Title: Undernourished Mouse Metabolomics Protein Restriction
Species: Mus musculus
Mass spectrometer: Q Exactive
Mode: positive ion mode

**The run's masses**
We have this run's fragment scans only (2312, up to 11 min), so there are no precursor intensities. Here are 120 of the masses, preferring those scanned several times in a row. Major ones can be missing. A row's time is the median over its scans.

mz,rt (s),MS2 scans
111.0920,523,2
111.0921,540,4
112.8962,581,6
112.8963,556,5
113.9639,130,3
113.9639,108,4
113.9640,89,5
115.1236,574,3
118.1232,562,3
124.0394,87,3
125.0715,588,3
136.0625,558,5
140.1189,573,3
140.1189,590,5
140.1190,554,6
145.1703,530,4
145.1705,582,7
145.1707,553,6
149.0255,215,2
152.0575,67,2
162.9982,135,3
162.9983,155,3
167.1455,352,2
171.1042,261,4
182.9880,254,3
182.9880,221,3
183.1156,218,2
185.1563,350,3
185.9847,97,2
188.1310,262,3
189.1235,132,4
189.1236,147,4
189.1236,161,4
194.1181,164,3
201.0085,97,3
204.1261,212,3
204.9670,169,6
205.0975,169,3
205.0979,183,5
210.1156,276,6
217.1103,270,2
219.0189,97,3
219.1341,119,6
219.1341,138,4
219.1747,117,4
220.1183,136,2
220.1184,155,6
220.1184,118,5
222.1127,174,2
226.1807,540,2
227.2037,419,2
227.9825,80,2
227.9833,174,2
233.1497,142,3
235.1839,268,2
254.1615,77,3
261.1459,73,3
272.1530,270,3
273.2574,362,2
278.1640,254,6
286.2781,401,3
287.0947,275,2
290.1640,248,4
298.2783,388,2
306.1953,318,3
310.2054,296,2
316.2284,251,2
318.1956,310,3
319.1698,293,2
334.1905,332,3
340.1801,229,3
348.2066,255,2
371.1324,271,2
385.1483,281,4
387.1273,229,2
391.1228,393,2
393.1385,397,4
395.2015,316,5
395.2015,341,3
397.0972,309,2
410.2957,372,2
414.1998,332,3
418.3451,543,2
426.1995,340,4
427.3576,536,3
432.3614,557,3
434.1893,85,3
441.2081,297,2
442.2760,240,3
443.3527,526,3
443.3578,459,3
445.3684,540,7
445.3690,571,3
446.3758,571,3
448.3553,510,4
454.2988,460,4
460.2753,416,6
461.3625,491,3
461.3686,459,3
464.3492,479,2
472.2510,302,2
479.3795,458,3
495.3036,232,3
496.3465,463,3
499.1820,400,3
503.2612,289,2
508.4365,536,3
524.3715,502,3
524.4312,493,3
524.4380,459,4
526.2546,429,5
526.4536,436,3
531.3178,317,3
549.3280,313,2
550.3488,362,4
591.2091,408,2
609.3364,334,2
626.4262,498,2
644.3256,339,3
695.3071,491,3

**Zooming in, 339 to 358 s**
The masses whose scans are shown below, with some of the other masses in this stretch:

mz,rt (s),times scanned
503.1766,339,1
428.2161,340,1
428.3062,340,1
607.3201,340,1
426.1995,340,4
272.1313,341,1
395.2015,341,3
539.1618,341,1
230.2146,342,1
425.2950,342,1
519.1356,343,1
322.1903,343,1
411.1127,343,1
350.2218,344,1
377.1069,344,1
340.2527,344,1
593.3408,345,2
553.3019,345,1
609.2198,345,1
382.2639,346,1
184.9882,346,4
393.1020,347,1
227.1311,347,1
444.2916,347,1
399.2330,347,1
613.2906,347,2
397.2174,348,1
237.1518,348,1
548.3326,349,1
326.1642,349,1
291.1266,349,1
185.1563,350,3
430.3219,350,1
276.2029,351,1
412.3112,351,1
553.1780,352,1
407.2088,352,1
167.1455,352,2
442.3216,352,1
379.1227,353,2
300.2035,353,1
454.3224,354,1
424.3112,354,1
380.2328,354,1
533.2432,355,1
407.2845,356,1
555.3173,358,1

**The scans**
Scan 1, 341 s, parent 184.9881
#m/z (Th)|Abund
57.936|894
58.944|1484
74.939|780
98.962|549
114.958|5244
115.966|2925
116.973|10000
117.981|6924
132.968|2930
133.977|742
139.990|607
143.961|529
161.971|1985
Reads as inorganic or metal-containing ion. Estimated probability 0.80.

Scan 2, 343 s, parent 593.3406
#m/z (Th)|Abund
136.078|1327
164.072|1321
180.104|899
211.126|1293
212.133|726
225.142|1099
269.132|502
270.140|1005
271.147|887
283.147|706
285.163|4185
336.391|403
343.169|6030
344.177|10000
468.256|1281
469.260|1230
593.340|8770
Tentative composition C33H45N4O6+. This scan alone may not settle the call. Estimated probability 0.70.
Ranked candidates for C33H44N4O6 [M+H]+:
0.10 CCC1=C(C)C(CC2=NC(=Cc3[nH]c(CC4NC(=O)C(C)C4CC)c(C)c3CCC(=O)O)C(CCC(=O)O)=C2C)NC1=O (in silico)
0.90 not listed
Assigned peaks:
136.078: C8H10NO+
164.072: C9H10NO2+
180.104: C10H14NO2+
211.126: C14H15N2+
269.132: C21H17+
344.177: C22H22N3O+
468.256: C31H34NO3+
469.260: C28H37O6+
593.340: C33H45N4O6+ (precursor)

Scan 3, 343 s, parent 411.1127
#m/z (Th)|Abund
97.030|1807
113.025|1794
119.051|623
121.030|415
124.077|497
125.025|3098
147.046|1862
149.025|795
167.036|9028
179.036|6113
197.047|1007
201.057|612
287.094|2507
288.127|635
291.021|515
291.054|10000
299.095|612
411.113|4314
C22H19O8+; most likely C22H18O8 as [M+H]+. No structure assigned. This scan alone may not settle the call. Estimated probability 0.86.
Assigned peaks:
97.030: C5H5O2+
113.025: C5H5O3+
119.051: C8H7O+
121.030: C7H5O2+
125.025: C6H5O3+
147.046: C9H7O2+
149.025: C8H5O3+
167.036: C8H7O4+
197.047: C9H9O5+
201.057: C12H9O3+
287.094: C16H15O5+
291.054: C14H11O7+
299.095: C17H15O5+

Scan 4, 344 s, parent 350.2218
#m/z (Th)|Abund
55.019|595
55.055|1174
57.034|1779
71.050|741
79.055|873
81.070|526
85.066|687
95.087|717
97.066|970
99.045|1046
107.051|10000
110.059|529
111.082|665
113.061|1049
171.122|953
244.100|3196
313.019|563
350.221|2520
By mass alone: 95.087 C7H11+, 79.055 C6H7+, 57.034 C3H5O+, 55.055 C4H7+, 55.019 C3H3O+.

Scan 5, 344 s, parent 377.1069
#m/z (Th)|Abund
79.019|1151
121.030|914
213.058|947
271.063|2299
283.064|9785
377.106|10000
C22H17O6+; most likely C22H16O6 as [M+H]+. No structure assigned. Estimated probability 0.96.
Ranked candidates for C22H16O6 [M+H]+:
0.08 O=c1cc(-c2ccc(O)cc2)oc2c(Cc3ccccc3O)c(O)cc(O)c12 (in silico)
0.05 O=c1cc(-c2ccc(O)cc2)oc2c(Cc3ccc(O)cc3)c(O)cc(O)c12
0.87 not listed
Assigned peaks:
79.019: C5H3O+
121.030: C7H5O2+
271.063: C15H11O5+
283.064: C16H11O5+ (C6H6O lost)
377.106: C22H17O6+ (precursor)

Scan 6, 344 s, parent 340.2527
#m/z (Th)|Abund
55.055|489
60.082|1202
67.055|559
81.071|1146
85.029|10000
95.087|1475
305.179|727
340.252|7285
A weak lead: CAR 12:2, C19H33NO4, [M+H]+. This scan alone may not settle the call. Estimated probability 0.60.
Assigned peaks:
55.055: C4H7+
60.082: C3H10N+
67.055: C5H7+
81.071: C6H9+
85.029: C4H5O2+
95.087: C7H11+
340.252: C19H34NO4+ (precursor)

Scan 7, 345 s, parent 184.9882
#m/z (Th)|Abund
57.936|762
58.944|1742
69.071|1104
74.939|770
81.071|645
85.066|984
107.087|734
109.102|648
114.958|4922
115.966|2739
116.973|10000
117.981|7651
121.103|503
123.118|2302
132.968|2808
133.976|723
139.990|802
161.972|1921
Reads as inorganic or metal-containing ion. Estimated probability 0.80.

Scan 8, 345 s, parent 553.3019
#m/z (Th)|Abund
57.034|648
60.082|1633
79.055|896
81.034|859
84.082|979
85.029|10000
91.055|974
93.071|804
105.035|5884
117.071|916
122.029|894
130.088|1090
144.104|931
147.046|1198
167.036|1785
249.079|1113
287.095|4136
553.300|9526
By mass alone: 144.104 C7H14NO2+, 93.071 C7H9+, 85.029 C4H5O2+, 84.082 C5H10N+, 79.055 C6H7+, 60.082 C3H10N+, 57.034 C3H5O+. Possible markers: 85.029 (the acylcarnitine marker).

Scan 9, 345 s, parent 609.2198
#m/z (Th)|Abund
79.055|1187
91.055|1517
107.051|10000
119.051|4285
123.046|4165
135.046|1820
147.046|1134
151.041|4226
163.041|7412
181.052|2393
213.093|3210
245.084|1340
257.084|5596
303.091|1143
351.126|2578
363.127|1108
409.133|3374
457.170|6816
C36H33O9+; most likely C36H32O9 as [M+H]+. No structure assigned. Estimated probability 0.93.
Assigned peaks:
79.055: C6H7+
91.055: C7H7+
107.051: C7H7O+
119.051: C8H7O+
123.046: C7H7O2+
135.046: C8H7O2+
147.046: C9H7O2+
151.041: C8H7O3+
181.052: C9H9O4+
213.093: C14H13O2+
245.084: C14H13O4+
257.084: C15H13O4+
351.126: C21H19O5+
363.127: C22H19O5+
409.133: C23H21O7+
457.170: C28H25O6+

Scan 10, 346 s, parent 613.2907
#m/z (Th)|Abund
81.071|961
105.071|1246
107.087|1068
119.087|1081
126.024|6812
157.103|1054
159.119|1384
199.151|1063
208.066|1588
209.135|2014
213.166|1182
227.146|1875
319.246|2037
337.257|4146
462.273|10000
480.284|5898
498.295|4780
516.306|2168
Tentatively 3-Sulfocholyltaurine, CC(CCC(=O)NCCS(=O)(=O)O)C1CCC2C3C(O)CC4CC(OS(=O)(=O)O)CCC4(C)C3CC(O)C12C or a related isomer (C26H45NO10S2, [M+NH4]+). Estimated probability 0.52.
Ranked candidates for C26H45NO10S2 [M+NH4]+:
0.26 3-Sulfocholyltaurine, CC(CCC(=O)NCCS(=O)(=O)O)C1CCC2C3C(O)CC4CC(OS(=O)(=O)O)CCC4(C)C3CC(O)C12C
0.16 CC(CCC(=O)NCCS(=O)(=O)O)C1CCC2C3C(OS(=O)(=O)O)CC4CC(O)CCC4(C)C3CC(O)C12C
0.58 not listed
Assigned peaks:
81.071: C6H9+
105.071: C8H9+
107.087: C8H11+
126.024: C2H8NO3S+
199.151: C12H23S+
227.146: C13H23OS+
498.295: C23H48NO6S2+

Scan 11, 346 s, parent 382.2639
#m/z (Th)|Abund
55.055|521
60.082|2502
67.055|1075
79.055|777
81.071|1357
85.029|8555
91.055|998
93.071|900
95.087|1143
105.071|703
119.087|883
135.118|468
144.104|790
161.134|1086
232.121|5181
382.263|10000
Tentative composition C21H36NO5+. This scan alone may not settle the call. Estimated probability 0.82.
Assigned peaks:
55.055: C4H7+
60.082: C3H10N+
67.055: C5H7+
79.055: C6H7+
81.071: C6H9+
85.029: C4H5O2+
91.055: C7H7+
93.071: C7H9+
95.087: C7H11+
105.071: C8H9+
119.087: C9H11+
135.118: C10H15+
144.104: C7H14NO2+
161.134: C12H17+
232.121: C10H18NO5+
382.263: C21H36NO5+ (precursor)

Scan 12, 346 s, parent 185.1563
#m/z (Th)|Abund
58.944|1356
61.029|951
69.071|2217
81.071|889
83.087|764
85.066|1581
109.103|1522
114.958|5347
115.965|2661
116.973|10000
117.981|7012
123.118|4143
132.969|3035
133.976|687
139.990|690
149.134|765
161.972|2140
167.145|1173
Ion formula C11H21O2+; adduct and structure open. This scan alone may not settle the call. Some main peaks are unassigned, so the spectrum may be mixed.

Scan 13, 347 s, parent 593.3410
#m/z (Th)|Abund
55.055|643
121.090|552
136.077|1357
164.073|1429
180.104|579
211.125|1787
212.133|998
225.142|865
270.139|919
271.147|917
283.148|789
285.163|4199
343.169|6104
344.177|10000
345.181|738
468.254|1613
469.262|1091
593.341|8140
Tentative composition C33H45N4O6+. This scan alone may not settle the call. Estimated probability 0.69.
Ranked candidates for C33H44N4O6 [M+H]+:
0.10 CCC1=C(C)C(CC2=NC(=Cc3[nH]c(CC4NC(=O)C(C)C4CC)c(C)c3CCC(=O)O)C(CCC(=O)O)=C2C)NC1=O (in silico)
0.90 not listed
Assigned peaks:
55.055: C4H7+
136.077: C8H10NO+
180.104: C10H14NO2+
211.125: C14H15N2+
225.142: C15H17N2+
283.148: C22H19+
344.177: C22H22N3O+
469.262: C28H37O6+
593.341: C33H45N4O6+ (precursor)

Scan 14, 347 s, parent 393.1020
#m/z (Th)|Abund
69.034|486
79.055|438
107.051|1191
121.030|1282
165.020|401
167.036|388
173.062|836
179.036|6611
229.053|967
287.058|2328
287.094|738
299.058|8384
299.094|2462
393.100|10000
C22H17O7+; most likely C22H16O7 as [M+H]+. No structure assigned. Estimated probability 0.89.
Assigned peaks:
69.034: C4H5O+
79.055: C6H7+
107.051: C7H7O+
121.030: C7H5O2+
165.020: C8H5O4+
173.062: C11H9O2+
179.036: C9H7O4+
287.058: C15H11O6+
299.058: C16H11O6+ (C6H6O lost)
393.100: C22H17O7+ (precursor)

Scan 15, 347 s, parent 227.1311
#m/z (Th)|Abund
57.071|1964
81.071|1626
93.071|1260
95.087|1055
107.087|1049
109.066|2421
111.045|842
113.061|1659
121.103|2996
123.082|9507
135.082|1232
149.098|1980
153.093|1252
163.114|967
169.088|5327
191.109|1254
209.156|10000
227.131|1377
C12H19O4+; most likely C12H18O4 as [M+H]+. No structure assigned. Estimated probability 0.96.
Assigned peaks:
57.071: C4H9+
81.071: C6H9+
93.071: C7H9+
95.087: C7H11+
107.087: C8H11+
109.066: C7H9O+
111.045: C6H7O2+
113.061: C6H9O2+
121.103: C9H13+
123.082: C8H11O+
135.082: C9H11O+ (C3H8O3 lost)
149.098: C10H13O+ (C2H6O3 lost)
153.093: C9H13O2+ (C3H6O2 lost)
191.109: C12H15O2+ (2 H2O lost)

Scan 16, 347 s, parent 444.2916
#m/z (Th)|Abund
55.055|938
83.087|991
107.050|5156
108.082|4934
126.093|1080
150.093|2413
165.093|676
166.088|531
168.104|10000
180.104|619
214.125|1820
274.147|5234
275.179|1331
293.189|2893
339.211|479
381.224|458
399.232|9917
Tentative composition C21H43NNaO7+. This ion alone may not settle the call. Estimated probability 0.62.
Assigned peaks:
55.055: C4H7+
83.087: C6H11+
107.050: C7H7O+
108.082: C7H10N+
126.093: C7H12NO+
150.093: C9H12NO+
165.093: C10H13O2+
166.088: C9H12NO2+
168.104: C9H14NO2+
180.104: C10H14NO2+
214.125: C14H16NO+
339.211: C17H32NaO5+
399.232: C19H36NaO7+ (C2H7N lost)

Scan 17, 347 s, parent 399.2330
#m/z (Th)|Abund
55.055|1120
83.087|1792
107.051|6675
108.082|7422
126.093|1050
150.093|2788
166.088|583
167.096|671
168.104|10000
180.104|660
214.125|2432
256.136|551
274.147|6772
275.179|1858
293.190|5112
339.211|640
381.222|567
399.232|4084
C23H31N2O4+; most likely C23H30N2O4 as [M+H]+. No structure assigned. This scan alone may not settle the call. Estimated probability 0.73.
Assigned peaks:
55.055: C4H7+
83.087: C6H11+
107.051: C7H7O+
108.082: C7H10N+
126.093: C7H12NO+
150.093: C9H12NO+
166.088: C9H12NO2+
168.104: C9H14NO2+
180.104: C10H14NO2+
214.125: C14H16NO+
256.136: C16H18NO2+
274.147: C16H20NO3+
381.222: C23H29N2O3+ (H2O lost)
399.232: C23H31N2O4+ (precursor)

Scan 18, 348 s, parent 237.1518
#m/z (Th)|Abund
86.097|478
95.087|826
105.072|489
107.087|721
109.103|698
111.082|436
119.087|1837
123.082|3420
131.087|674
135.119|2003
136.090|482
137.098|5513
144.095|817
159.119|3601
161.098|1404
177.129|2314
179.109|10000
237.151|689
Ion formula C14H21O3+; adduct and structure open. This scan alone may not settle the call. Estimated probability 0.91.
Ranked candidates for C14H20O3 [M+H]+:
0.38 CC(=O)C=C(C)C12OOC(C=C1C)CC2(C)C
0.10 CC(=O)C=C(C)C12OC1(C)C1OC1CC2(C)C
0.08 4-[5-(4-oxopentan-2-yl)furan-2-yl]pentan-2-one, CC(=O)CC(C)c1ccc(C(C)CC(C)=O)o1
0.44 not listed
Assigned peaks:
95.087: C7H11+
105.072: C8H9+
107.087: C8H11+
109.103: C8H13+
111.082: C7H11O+
119.087: C9H11+
123.082: C8H11O+
131.087: C10H11+
135.119: C10H15+
137.098: C9H13O+
159.119: C12H15+ (C2H6O3 lost)
177.129: C12H17O+ (C2H4O2 lost)
237.151: C14H21O3+ (precursor)

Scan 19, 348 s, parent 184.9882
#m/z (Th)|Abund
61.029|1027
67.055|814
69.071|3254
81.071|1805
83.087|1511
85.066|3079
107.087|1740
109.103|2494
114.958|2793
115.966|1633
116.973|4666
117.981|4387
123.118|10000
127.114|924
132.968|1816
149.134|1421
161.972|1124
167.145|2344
Reads as inorganic or metal-containing ion. This scan alone may not settle the call. Estimated probability 0.78.

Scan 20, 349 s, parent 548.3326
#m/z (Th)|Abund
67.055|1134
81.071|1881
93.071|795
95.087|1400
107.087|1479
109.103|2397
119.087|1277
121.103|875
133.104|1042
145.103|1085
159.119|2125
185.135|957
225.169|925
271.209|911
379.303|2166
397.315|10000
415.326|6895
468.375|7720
C27H50NO8S+; most likely C27H46O8S as [M+NH4]+. No structure assigned. Estimated probability 0.95. Likely class: Steroids and steroid derivatives.
Assigned peaks:
67.055: C5H7+
81.071: C6H9+
93.071: C7H9+
95.087: C7H11+
107.087: C8H11+
109.103: C8H13+
119.087: C9H11+
121.103: C9H13+
133.104: C7H17S+
185.135: C11H21S+
225.169: C14H25S+
397.315: C24H45O2S+
415.326: C24H47O3S+

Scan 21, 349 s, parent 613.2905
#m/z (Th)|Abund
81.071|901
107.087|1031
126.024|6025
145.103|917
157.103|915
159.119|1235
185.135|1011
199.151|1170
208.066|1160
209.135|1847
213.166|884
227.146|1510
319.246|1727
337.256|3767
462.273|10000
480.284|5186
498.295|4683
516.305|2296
Tentatively 3-Sulfocholyltaurine, CC(CCC(=O)NCCS(=O)(=O)O)C1CCC2C3C(O)CC4CC(OS(=O)(=O)O)CCC4(C)C3CC(O)C12C or a related isomer (C26H45NO10S2, [M+NH4]+). Estimated probability 0.52.
Ranked candidates for C26H45NO10S2 [M+NH4]+:
0.26 3-Sulfocholyltaurine, CC(CCC(=O)NCCS(=O)(=O)O)C1CCC2C3C(O)CC4CC(OS(=O)(=O)O)CCC4(C)C3CC(O)C12C
0.16 CC(CCC(=O)NCCS(=O)(=O)O)C1CCC2C3C(OS(=O)(=O)O)CC4CC(O)CCC4(C)C3CC(O)C12C
0.58 not listed
Assigned peaks:
81.071: C6H9+
107.087: C8H11+
126.024: C2H8NO3S+
159.119: C9H19S+
199.151: C12H23S+
208.066: C7H14NO4S+
498.295: C23H48NO6S2+

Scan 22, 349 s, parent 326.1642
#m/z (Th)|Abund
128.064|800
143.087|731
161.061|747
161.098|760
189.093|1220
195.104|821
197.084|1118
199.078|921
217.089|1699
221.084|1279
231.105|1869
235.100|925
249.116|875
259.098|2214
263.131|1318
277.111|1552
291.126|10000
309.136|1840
C16H24NO6+; most likely C16H20O6 as [M+NH4]+. No structure assigned. Estimated probability 0.98.
Ranked candidates for C16H20O6 [M+NH4]+:
0.24 COC1=C(OC)C(=O)C(CCC2(C)CCC(=O)O2)=C(C)C1=O
0.08 COC1=C(OC)C(=O)C(CC=C(C)CCC(=O)O)=C(C)C1=O
0.08 C=CCC1=C(C(C)(C)CC(=O)O)C(=O)C(OC)=C(OC)C1=O
0.60 not listed
Assigned peaks:
143.087: C11H11+
161.061: C10H9O2+
161.098: C11H13O+
189.093: C12H13O2+
199.078: C13H11O2+
217.089: C13H13O3+
259.098: C15H15O4+
263.131: C15H19O4+ (CH5NO2 lost)
277.111: C15H17O5+
291.126: C16H19O5+ (H2O + NH3 lost)
309.136: C16H21O6+ (NH3 lost)

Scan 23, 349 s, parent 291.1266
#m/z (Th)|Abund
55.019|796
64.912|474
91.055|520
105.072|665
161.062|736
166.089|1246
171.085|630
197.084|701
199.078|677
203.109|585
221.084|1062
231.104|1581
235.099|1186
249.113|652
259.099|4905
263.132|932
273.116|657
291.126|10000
Elutes with scan 22, and the two masses fit one molecule, C16H20O6, as [M+NH4]+ there and [M+H-H2O]+ here. Without that clue: Mass differences fit H2O to 273.116, CO to 263.132, CH4O to 259.099, C2H4O2 to 231.104. By mass alone: 55.019 C3H3O+. Tentative formulas, best first: C13H23O5S+ 0.41.

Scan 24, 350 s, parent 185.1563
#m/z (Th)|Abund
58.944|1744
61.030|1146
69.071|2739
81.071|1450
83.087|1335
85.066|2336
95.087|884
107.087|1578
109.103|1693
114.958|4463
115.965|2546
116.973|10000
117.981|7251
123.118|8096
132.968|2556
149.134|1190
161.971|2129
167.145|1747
C11H21O2+; most likely C11H20O2 as [M+H]+. No structure assigned. Some main peaks are unassigned, so the spectrum may be mixed.

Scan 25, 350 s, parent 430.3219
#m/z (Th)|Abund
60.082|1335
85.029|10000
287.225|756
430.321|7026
Probably CAR 16:1;O2, C23H43NO6, as [M+H]+. Estimated probability 0.86.
Assigned peaks:
60.082: C3H10N+
85.029: C4H5O2+
287.225: C16H31O4+
430.321: C23H44NO6+ (precursor)

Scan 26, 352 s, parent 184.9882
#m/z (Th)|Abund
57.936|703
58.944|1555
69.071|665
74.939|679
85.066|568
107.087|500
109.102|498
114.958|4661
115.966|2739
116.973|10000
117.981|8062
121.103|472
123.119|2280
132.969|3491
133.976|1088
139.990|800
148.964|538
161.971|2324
Reads as inorganic or metal-containing ion. Estimated probability 0.80.

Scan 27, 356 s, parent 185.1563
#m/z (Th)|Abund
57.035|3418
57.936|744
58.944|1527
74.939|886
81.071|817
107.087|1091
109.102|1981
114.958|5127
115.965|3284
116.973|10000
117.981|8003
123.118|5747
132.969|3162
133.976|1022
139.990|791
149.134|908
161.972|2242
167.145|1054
Tentative composition C11H21O2+. This scan alone may not settle the call. Some main peaks are unassigned, so the spectrum may be mixed.

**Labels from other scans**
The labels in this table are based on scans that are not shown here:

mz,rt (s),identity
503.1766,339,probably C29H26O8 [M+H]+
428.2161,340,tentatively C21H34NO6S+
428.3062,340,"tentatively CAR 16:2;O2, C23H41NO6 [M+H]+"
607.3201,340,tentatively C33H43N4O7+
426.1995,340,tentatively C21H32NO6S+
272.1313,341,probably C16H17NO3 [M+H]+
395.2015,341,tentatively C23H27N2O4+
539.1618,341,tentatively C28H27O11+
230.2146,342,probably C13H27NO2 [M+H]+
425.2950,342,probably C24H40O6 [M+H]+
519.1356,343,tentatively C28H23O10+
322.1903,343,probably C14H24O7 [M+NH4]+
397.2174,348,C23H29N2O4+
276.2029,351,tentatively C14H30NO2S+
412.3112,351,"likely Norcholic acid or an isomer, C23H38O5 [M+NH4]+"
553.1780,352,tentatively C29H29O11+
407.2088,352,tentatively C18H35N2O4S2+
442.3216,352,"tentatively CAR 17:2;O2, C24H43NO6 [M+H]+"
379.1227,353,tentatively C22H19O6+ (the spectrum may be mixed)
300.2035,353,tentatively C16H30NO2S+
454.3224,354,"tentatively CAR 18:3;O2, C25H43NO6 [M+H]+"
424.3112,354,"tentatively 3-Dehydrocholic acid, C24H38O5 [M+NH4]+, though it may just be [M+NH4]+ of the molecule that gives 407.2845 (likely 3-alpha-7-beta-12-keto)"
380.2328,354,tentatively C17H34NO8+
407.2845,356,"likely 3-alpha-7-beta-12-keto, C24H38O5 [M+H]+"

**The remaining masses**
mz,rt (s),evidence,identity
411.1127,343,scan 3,probably C22H18O8 [M+H]+
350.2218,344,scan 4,no label
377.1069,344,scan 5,probably C22H16O6 [M+H]+
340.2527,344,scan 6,"tentatively CAR 12:2, C19H33NO4 [M+H]+"
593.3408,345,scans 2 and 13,tentatively C33H45N4O6+
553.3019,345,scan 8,no label
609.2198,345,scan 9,probably C36H32O9 [M+H]+
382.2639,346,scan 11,tentatively C21H36NO5+
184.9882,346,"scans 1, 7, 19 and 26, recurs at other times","probably an inorganic or metal-containing ion (perhaps background, or a peak's tail)"
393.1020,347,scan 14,probably C22H16O7 [M+H]+
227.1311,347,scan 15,probably C12H18O4 [M+H]+
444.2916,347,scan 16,tentatively C21H43NNaO7+
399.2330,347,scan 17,probably C23H30N2O4 [M+H]+
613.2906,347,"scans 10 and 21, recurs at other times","tentatively 3-Sulfocholyltaurine or an isomer, C26H45NO10S2 [M+NH4]+ (perhaps background, or a peak's tail)"
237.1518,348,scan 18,probably C14H21O3+
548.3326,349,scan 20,probably C27H46O8S [M+NH4]+
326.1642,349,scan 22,probably C16H20O6 [M+NH4]+
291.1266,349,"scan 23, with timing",probably [M+H-H2O]+ of the molecule that gives 326.1642 (C16H20O6)
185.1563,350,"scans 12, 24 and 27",probably C11H20O2 [M+H]+ (the spectrum may be mixed)
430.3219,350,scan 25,"likely CAR 16:1;O2, C23H43NO6 [M+H]+"
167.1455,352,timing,probably [M+H-H2O]+ of the molecule that gives 185.1563 (C11H20O2)
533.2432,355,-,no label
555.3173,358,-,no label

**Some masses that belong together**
- At 349 s, 2 masses probably come from one molecule, C16H20O6: 326.1642 [M+NH4]+ and 291.1266 [M+H-H2O]+.
- At 350 s, 2 masses probably come from one molecule, C11H20O2: 185.1563 [M+H]+ and 167.1455 [M+H-H2O]+.